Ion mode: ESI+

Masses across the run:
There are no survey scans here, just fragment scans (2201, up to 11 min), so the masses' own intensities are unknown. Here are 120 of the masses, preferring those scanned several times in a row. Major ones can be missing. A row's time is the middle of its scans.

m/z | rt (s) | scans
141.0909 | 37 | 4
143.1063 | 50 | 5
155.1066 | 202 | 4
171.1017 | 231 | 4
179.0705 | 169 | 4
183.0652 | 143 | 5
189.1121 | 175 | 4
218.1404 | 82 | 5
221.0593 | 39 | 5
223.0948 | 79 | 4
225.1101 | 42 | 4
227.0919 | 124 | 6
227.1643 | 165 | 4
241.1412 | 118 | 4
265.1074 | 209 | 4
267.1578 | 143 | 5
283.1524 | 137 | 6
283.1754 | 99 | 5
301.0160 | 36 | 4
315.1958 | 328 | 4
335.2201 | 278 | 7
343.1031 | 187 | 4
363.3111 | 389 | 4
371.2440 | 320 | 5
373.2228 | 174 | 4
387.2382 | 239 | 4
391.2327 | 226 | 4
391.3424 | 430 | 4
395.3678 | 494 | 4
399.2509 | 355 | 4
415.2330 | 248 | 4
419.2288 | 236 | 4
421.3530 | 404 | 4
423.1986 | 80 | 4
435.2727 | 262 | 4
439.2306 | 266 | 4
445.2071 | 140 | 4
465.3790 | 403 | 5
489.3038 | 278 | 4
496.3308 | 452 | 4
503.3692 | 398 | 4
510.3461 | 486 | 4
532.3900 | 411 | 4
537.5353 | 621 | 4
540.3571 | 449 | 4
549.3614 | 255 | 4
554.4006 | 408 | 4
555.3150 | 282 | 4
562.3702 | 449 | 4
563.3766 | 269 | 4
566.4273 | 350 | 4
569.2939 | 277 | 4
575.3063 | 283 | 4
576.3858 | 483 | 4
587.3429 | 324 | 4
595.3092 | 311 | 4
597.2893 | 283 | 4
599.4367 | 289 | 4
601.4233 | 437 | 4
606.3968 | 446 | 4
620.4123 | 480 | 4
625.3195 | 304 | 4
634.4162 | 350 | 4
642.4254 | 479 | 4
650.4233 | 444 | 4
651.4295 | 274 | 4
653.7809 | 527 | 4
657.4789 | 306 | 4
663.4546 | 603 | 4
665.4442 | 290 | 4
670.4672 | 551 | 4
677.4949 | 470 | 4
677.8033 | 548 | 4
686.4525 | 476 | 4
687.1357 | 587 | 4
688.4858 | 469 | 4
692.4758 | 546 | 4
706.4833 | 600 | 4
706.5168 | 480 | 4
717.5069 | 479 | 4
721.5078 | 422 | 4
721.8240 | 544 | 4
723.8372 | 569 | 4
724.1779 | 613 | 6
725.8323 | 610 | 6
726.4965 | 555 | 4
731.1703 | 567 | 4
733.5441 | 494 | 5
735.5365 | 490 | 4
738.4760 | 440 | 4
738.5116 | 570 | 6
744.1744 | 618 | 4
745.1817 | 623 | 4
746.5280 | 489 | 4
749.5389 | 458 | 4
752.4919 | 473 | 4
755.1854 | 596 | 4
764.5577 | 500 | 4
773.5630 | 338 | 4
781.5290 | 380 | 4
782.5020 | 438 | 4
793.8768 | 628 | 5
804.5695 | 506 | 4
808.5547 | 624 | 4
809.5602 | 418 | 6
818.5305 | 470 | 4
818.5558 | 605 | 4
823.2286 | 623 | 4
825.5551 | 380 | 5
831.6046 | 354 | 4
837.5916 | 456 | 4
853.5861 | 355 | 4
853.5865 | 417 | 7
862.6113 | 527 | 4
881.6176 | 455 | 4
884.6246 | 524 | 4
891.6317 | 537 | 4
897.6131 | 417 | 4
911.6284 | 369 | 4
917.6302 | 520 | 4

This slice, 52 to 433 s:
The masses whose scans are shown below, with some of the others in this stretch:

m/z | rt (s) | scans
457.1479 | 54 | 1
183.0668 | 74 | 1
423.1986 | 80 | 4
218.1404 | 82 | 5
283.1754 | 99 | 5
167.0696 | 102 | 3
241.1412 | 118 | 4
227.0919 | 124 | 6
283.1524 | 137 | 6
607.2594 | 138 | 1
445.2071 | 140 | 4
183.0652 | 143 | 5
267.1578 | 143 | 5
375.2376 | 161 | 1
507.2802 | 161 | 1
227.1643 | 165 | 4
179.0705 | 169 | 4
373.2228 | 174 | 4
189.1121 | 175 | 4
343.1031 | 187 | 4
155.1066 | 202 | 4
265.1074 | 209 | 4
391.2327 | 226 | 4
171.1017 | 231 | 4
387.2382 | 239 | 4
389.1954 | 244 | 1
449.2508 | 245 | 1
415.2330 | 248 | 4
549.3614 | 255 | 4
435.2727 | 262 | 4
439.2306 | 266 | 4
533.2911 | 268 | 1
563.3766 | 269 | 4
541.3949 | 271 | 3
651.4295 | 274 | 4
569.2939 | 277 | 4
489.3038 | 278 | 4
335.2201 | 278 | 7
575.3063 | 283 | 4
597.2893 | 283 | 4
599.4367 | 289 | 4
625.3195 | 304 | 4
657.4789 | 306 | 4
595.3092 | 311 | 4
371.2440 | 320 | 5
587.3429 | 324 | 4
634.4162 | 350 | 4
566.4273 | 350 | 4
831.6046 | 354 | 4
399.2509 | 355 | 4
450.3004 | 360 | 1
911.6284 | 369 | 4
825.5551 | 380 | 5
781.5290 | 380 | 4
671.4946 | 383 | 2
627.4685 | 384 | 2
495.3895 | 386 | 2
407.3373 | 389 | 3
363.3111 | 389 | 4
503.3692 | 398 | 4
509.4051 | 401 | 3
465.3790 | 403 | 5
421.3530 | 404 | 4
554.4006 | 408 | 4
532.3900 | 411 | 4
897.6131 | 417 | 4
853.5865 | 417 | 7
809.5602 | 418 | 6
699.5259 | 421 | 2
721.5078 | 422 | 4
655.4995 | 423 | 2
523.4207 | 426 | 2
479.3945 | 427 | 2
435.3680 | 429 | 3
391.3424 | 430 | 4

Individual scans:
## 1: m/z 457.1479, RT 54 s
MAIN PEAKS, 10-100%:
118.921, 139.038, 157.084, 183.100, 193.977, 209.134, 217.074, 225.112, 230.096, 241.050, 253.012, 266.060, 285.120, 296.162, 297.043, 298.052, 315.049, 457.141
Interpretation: Ion formula probably C24H25O9+. A better scan would help confirm this.

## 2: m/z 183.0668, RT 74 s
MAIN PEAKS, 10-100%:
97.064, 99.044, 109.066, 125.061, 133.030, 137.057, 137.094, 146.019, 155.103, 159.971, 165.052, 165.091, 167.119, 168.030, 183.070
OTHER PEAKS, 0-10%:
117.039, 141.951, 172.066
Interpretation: Mass differences fit C2H2O3 to 109.066. Small ions: 99.044 C5H7O2+, 97.064 C6H9O+.

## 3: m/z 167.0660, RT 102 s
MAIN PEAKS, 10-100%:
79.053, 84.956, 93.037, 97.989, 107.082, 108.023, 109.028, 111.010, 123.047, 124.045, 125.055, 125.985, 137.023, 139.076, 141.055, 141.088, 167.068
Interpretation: Mass differences fit C2H2O to 125.055.

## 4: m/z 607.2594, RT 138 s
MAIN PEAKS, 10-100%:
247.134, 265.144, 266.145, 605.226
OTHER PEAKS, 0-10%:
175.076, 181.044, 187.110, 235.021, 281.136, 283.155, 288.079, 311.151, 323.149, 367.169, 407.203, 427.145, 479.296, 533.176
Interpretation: Assigned ions: 427.145 C16H27O13+, 323.149 C17H23O6+, 265.144 C15H21O4+. C27H43O15+; most likely C27H42O15 as [M+H]+. No structure assigned.

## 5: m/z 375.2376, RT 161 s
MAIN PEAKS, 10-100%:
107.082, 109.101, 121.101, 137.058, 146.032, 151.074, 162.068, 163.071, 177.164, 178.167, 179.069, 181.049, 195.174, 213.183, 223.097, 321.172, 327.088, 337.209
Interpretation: Mass differences fit C6H10O5 to 213.183, C6H12O6 to 195.174. C19H35O7+; most likely C19H34O7 as [M+H]+. No structure assigned.
Ranked candidates:
CC1=C(CCC(C)OC2OC(CO)C(O)C(O)C2O)C(C)(C)CC(O)C1 as [M+H]+, p=22%
CC(CCC1C(C)CC(=O)CC1(C)C)OC1OC(CO)C(O)C(O)C1O as [M+H]+, p=7%
Tsangane L 3-glucoside, CC1=C(CCC(C)O)C(C)(C)CC(OC2OC(CO)C(O)C(O)C2O)C1 as [M+H]+, p=6%
CC(O)CCC1C(COC2OC(CO)C(O)C(O)C2O)CC(O)CC1(C)C as [M+H-H2O]+, p=3%
other, p=62%

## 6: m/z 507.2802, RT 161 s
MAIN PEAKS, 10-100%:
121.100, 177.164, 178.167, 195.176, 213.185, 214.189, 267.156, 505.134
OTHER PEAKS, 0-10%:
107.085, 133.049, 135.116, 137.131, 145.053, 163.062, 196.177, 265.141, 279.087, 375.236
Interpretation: C24H43O11+; most likely C24H42O11 as [M+H]+. No structure assigned.

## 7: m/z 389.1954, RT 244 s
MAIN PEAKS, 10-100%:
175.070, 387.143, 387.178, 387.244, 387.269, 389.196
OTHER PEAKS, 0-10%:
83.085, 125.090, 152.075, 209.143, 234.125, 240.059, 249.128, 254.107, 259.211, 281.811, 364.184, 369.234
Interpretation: Ion formula probably C22H29O6+.

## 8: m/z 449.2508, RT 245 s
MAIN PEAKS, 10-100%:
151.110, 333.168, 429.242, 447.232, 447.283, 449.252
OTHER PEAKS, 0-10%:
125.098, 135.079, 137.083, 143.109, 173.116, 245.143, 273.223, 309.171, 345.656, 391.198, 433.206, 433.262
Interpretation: No annotation.

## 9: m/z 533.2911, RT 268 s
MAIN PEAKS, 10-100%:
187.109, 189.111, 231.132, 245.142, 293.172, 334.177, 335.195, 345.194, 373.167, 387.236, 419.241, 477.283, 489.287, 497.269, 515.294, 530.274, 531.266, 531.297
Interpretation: Mass differences fit 2 H2O to 497.269.

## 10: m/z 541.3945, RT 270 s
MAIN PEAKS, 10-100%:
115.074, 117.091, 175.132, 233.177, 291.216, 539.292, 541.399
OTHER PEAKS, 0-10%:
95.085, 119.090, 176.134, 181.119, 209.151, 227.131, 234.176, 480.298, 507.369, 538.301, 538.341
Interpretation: [M+H]+ of C27H56O10, probably PPG (9), CC(O)COC(C)COC(C)COC(C)COC(C)COC(C)COC(C)COC(C)COC(C)CO. Class: Organooxygen compounds.
Ranked candidates for C27H56O10 [M+H]+:
PPG (9), CC(O)COC(C)COC(C)COC(C)COC(C)COC(C)COC(C)COC(C)COC(C)CO, p=83%
other, p=17%

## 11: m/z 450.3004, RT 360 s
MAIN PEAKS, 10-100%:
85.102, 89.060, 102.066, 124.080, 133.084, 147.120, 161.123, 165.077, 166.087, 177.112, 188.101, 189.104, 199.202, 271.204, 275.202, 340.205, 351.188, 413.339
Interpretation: Small ions: 166.087 C9H12NO2+, 102.066 C3H8N3O+, 89.060 C4H9O2+.

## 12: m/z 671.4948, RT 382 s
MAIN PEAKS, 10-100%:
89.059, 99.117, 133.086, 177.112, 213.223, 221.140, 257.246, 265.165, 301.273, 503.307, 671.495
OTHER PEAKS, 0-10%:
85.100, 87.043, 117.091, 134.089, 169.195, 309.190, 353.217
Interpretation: Assigned ions: 503.307 C22H47O12+, 301.273 C18H37O3+, 257.246 C16H33O2+, 177.112 C8H17O4+, 133.086 C6H13O3+, 89.059 C4H9O2+. C34H71O12+; most likely C34H70O12 as [M+H]+. No structure assigned. Class: Organooxygen compounds.
Ranked candidates for C34H70O12 [M+H]+:
CCCCCCCCCCCCOCCOCCOCCOCCOCCOCCOCCOCCOCCOCCOCCO, p=45%
other, p=55%

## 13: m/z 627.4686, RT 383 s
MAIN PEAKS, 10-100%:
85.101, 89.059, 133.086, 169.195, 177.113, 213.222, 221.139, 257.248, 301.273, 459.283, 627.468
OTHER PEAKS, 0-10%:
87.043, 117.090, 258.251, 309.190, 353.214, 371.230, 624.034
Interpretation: Assigned ions: 301.273 C18H37O3+, 257.248 C16H33O2+, 221.139 C10H21O5+, 177.113 C8H17O4+, 133.086 C6H13O3+, 89.059 C4H9O2+. C32H67O11+; most likely C32H66O11 as [M+H]+. No structure assigned. Class: Organooxygen compounds.
Ranked candidates for C32H66O11 [M+H]+:
CCCCCCCCCCCCOCCOCCOCCOCCOCCOCCOCCOCCOCCOCCO, p=46%
other, p=54%

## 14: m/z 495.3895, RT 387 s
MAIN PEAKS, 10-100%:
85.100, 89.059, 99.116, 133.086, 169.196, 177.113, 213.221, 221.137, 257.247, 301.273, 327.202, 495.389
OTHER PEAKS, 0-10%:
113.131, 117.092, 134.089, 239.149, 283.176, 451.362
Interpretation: C26H55O8+; most likely C26H54O8 as [M+H]+. No structure assigned. Class: Organooxygen compounds.
Ranked candidates for C26H54O8 [M+H]+:
Dodecylheptaglycol, CCCCCCCCCCCCOCCOCCOCCOCCOCCOCCOCCO, p=48%
other, p=52%

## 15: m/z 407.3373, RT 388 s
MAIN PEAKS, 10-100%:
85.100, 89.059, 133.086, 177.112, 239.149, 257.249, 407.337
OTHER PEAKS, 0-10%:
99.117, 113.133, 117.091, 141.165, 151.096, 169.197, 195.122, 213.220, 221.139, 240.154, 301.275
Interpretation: Laureth-5, C22H46O6, [M+H]+, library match (level 2). SMILES CCCCCCCCCCCCOCCOCCOCCOCCOCCO Branching and double-bond position are not determined by this spectrum. Class: Organic oxygen compounds / Organooxygen compounds.

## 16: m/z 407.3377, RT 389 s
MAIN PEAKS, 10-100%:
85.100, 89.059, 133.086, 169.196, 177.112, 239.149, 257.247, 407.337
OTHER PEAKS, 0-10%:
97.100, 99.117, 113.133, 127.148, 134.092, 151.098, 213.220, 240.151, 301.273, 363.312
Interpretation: [M+H]+, C22H46O6, CCCCCCCCCCCCOCCOCCOCCOCCOCCO, Laureth-5 [level 2] The spectrum does not place double bonds or branches. Belongs to Organic oxygen compounds / Organooxygen compounds.

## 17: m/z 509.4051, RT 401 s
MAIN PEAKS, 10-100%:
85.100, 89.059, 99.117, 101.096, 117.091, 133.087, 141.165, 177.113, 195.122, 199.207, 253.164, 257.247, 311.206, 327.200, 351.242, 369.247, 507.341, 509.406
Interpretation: C27H57O8+; most likely C27H56O8 as [M+H]+. No structure assigned. Class: Organooxygen compounds.
Ranked candidates for C27H56O8 [M+H]+:
CCCCCCCCCCOCC(C)OCC(C)OCC(C)OCCOCCOCCOCCO (in silico), p=19%
other, p=81%

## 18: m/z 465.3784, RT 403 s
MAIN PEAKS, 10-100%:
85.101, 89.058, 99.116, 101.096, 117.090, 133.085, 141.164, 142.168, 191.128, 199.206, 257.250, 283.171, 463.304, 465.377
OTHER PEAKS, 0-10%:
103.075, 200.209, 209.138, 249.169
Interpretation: C25H53O7+; most likely C25H52O7 as [M+H]+. No structure assigned. Class: Organooxygen compounds.
Ranked candidates for C25H52O7 [M+H]+:
CCCCCCCCCCOCC(C)OCC(C)OCC(C)OCCOCCOCCO (in silico), p=14%
other, p=86%

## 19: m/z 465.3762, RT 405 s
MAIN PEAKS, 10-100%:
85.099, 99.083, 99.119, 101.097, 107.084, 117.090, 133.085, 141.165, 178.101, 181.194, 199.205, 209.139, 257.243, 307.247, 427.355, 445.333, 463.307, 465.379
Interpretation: Ion formula probably C25H53O7+. A better scan would help confirm this.

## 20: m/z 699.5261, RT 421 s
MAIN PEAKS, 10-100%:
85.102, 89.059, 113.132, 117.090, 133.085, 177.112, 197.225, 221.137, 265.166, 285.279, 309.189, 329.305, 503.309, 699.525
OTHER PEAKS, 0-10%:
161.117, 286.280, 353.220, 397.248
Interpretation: Fragment formulas: 177.112 C8H17O4+, 133.085 C6H13O3+, 89.059 C4H9O2+. C36H75O12+; most likely C36H74O12 as [M+H]+. No structure assigned. Class: Organooxygen compounds.
Ranked candidates for C36H74O12 [M+H]+:
CCCCCCCCCCCCCCOCCOCCOCCOCCOCCOCCOCCOCCOCCOCCOCCO, p=47%
other, p=53%

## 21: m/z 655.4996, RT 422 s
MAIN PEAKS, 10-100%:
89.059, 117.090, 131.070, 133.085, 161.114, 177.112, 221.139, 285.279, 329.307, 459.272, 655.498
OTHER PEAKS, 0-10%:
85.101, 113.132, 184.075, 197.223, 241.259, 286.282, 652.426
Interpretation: C34H71O11+; most likely C34H70O11 as [M+H]+. No structure assigned. Class: Organooxygen compounds.
Ranked candidates for C34H70O11 [M+H]+:
CCCCCCCCCCCCCCOCCOCCOCCOCCOCCOCCOCCOCCOCCOCCO, p=47%
other, p=53%

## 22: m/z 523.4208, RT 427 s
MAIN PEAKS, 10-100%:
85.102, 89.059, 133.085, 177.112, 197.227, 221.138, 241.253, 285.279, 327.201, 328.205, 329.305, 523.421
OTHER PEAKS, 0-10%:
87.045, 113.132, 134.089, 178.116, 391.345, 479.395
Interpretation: Fragments: 329.305 C20H41O3+, 327.201 C14H31O8+, 285.279 C18H37O2+, 241.253 C16H33O+. C28H59O8+; most likely C28H58O8 as [M+H]+. No structure assigned. Class: Organooxygen compounds.
Ranked candidates for C28H58O8 [M+H]+:
CCCCCCCCCCCCCCOCCOCCOCCOCCOCCOCCOCCO, p=45%
other, p=55%

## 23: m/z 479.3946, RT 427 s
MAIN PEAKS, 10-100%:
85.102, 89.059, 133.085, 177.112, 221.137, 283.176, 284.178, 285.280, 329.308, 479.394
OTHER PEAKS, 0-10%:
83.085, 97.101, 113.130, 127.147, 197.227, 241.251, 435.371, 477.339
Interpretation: C26H55O7+; most likely C26H54O7 as [M+H]+. No structure assigned. Class: Organooxygen compounds.
Ranked candidates for C26H54O7 [M+H]+:
3,6,9,12,15,18-Hexaoxadotriacontan-1-ol, CCCCCCCCCCCCCCOCCOCCOCCOCCOCCOCCO, p=47%
other, p=53%

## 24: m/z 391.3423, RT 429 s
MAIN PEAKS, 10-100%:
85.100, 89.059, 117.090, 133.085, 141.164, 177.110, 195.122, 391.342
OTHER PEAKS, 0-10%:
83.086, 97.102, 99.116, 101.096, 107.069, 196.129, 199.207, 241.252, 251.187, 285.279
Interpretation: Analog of 3,6,9,12-Tetraoxatetracosan-1-ol (CCCCCCCCCCCCOCCOCCOCCOCCO); mass difference +28.0313, +C2H4. (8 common, 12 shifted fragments) Formula C22H46O5, [M+H]+. The scaffold is a hypothesis.

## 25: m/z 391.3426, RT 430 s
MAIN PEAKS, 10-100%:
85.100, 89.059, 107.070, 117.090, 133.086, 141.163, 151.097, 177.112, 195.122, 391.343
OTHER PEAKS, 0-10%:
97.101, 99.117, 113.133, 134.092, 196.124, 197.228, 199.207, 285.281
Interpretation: Assigned ions: 195.122 C8H19O5+, 141.163 C10H21+, 117.090 C6H13O2+, 85.100 C6H13+. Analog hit: 3,6,9,12-Tetraoxatetracosan-1-ol | CCCCCCCCCCCCOCCOCCOCCOCCO | [M+H]+ | delta +28.0313 | +C2H4. (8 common, 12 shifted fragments) That gives C22H46O5 ([M+H]+). The link is tentative.

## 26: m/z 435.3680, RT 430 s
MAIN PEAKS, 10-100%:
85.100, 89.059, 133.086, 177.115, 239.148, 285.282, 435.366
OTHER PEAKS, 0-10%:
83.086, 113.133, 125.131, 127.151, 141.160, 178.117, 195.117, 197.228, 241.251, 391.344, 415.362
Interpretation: C24H51O6+; most likely C24H50O6 as [M+H]+. No structure assigned. Class: Organooxygen compounds.
Ranked candidates for C24H50O6 [M+H]+:
CCCCCCCCCCCCCCOCCOCCOCCOCCOCCO, p=47%
other, p=53%

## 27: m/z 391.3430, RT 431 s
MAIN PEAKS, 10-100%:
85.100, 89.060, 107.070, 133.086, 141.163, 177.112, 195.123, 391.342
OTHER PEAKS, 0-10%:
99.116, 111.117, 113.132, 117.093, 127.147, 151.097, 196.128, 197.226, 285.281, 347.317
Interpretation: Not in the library, but it fragments like 3,6,9,12-Tetraoxatetracosan-1-ol (CCCCCCCCCCCCOCCOCCOCCOCCO) offset by +28.0313 = +C2H4. (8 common, 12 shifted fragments) So [M+H]+ of C22H46O5. The link is tentative.

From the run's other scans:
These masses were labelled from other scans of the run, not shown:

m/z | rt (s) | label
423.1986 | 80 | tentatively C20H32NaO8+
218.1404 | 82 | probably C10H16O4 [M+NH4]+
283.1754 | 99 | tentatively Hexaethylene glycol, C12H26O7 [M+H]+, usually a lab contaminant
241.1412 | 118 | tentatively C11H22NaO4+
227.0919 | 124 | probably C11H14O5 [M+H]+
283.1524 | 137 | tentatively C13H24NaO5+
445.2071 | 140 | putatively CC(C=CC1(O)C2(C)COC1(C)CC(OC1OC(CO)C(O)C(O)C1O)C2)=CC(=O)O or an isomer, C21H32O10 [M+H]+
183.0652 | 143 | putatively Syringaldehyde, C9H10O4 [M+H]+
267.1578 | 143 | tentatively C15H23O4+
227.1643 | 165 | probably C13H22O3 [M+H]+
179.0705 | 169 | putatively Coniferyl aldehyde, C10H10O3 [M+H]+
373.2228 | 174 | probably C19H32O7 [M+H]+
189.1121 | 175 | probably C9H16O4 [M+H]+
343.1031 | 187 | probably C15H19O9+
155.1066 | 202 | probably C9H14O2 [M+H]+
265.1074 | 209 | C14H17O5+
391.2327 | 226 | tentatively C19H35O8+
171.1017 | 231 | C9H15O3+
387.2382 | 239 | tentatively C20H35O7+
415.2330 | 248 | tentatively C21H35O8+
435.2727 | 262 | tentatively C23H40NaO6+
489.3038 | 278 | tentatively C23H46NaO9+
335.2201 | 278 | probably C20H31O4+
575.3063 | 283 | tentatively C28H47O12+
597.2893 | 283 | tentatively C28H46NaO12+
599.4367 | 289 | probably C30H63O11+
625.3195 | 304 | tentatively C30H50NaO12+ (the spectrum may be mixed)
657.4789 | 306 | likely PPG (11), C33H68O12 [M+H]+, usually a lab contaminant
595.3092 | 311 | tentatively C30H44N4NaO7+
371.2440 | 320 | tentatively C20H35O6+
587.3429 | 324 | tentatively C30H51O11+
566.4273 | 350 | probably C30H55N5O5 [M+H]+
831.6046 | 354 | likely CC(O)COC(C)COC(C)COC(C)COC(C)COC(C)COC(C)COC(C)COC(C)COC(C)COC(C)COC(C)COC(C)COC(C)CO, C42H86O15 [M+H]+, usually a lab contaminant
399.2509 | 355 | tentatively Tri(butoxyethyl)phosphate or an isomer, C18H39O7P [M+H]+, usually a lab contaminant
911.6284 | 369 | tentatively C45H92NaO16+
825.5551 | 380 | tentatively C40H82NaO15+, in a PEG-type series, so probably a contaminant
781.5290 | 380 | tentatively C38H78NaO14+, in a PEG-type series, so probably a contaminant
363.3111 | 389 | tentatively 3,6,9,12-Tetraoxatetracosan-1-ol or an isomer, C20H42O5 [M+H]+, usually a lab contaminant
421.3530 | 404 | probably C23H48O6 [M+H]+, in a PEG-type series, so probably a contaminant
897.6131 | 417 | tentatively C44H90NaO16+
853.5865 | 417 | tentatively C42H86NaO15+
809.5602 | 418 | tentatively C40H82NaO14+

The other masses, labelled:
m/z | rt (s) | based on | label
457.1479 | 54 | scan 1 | tentatively C24H25O9+
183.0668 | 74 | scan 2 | not assigned
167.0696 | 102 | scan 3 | not assigned
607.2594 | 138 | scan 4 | probably C27H42O15 [M+H]+
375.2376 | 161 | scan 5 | probably C19H34O7 [M+H]+
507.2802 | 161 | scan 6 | probably C24H42O11 [M+H]+
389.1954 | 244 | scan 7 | tentatively C22H29O6+
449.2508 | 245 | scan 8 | not assigned
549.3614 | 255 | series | likely a PEG-type polymer or detergent, in a series 44.026 Da apart in neutral mass
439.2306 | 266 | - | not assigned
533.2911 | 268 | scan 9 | not assigned
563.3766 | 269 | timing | probably [M+Na]+ of the molecule that gives 541.3949 (likely PPG (9)), usually a lab contaminant
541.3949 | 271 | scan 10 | likely PPG (9), C27H56O10 [M+H]+, usually a lab contaminant
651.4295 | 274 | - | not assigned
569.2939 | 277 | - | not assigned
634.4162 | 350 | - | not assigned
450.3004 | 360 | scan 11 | not assigned
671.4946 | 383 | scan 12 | probably C34H70O12 [M+H]+, in a PEG-type series, so probably a contaminant
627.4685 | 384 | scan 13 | probably C32H66O11 [M+H]+, in a PEG-type series, so probably a contaminant
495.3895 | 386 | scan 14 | probably C26H54O8 [M+H]+, in a PEG-type series, so probably a contaminant
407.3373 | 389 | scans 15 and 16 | putatively Laureth-5 or an isomer, C22H46O6 [M+H]+, usually a lab contaminant
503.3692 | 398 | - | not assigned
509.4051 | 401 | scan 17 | probably C27H56O8 [M+H]+, in a PEG-type series, so probably a contaminant
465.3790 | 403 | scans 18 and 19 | probably C25H52O7 [M+H]+, in a PEG-type series, so probably a contaminant
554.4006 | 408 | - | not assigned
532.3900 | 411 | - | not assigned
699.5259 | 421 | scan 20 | probably C36H74O12 [M+H]+, in a PEG-type series, so probably a contaminant
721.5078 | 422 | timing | probably [M+Na]+ of the molecule that gives 699.5259 (C36H74O12), in a PEG-type series, so probably a contaminant
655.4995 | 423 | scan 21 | probably C34H70O11 [M+H]+, in a PEG-type series, so probably a contaminant
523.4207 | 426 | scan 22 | probably C28H58O8 [M+H]+, in a PEG-type series, so probably a contaminant
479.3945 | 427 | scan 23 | probably C26H54O7 [M+H]+, in a PEG-type series, so probably a contaminant
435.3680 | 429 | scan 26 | probably C24H50O6 [M+H]+, in a PEG-type series, so probably a contaminant
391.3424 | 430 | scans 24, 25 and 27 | probably C22H46O5 [M+H]+, in a PEG-type series, so probably a contaminant

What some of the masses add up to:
- At 271 s, 2 masses probably come from one molecule, likely PPG (9) (C27H56O10), usually a lab contaminant: 541.3949 [M+H]+ and 563.3766 [M+Na]+.
- At 421 s, 2 masses probably come from one molecule, C36H74O12, in a PEG-type series, so probably a contaminant: 699.5259 [M+H]+ and 721.5078 [M+Na]+.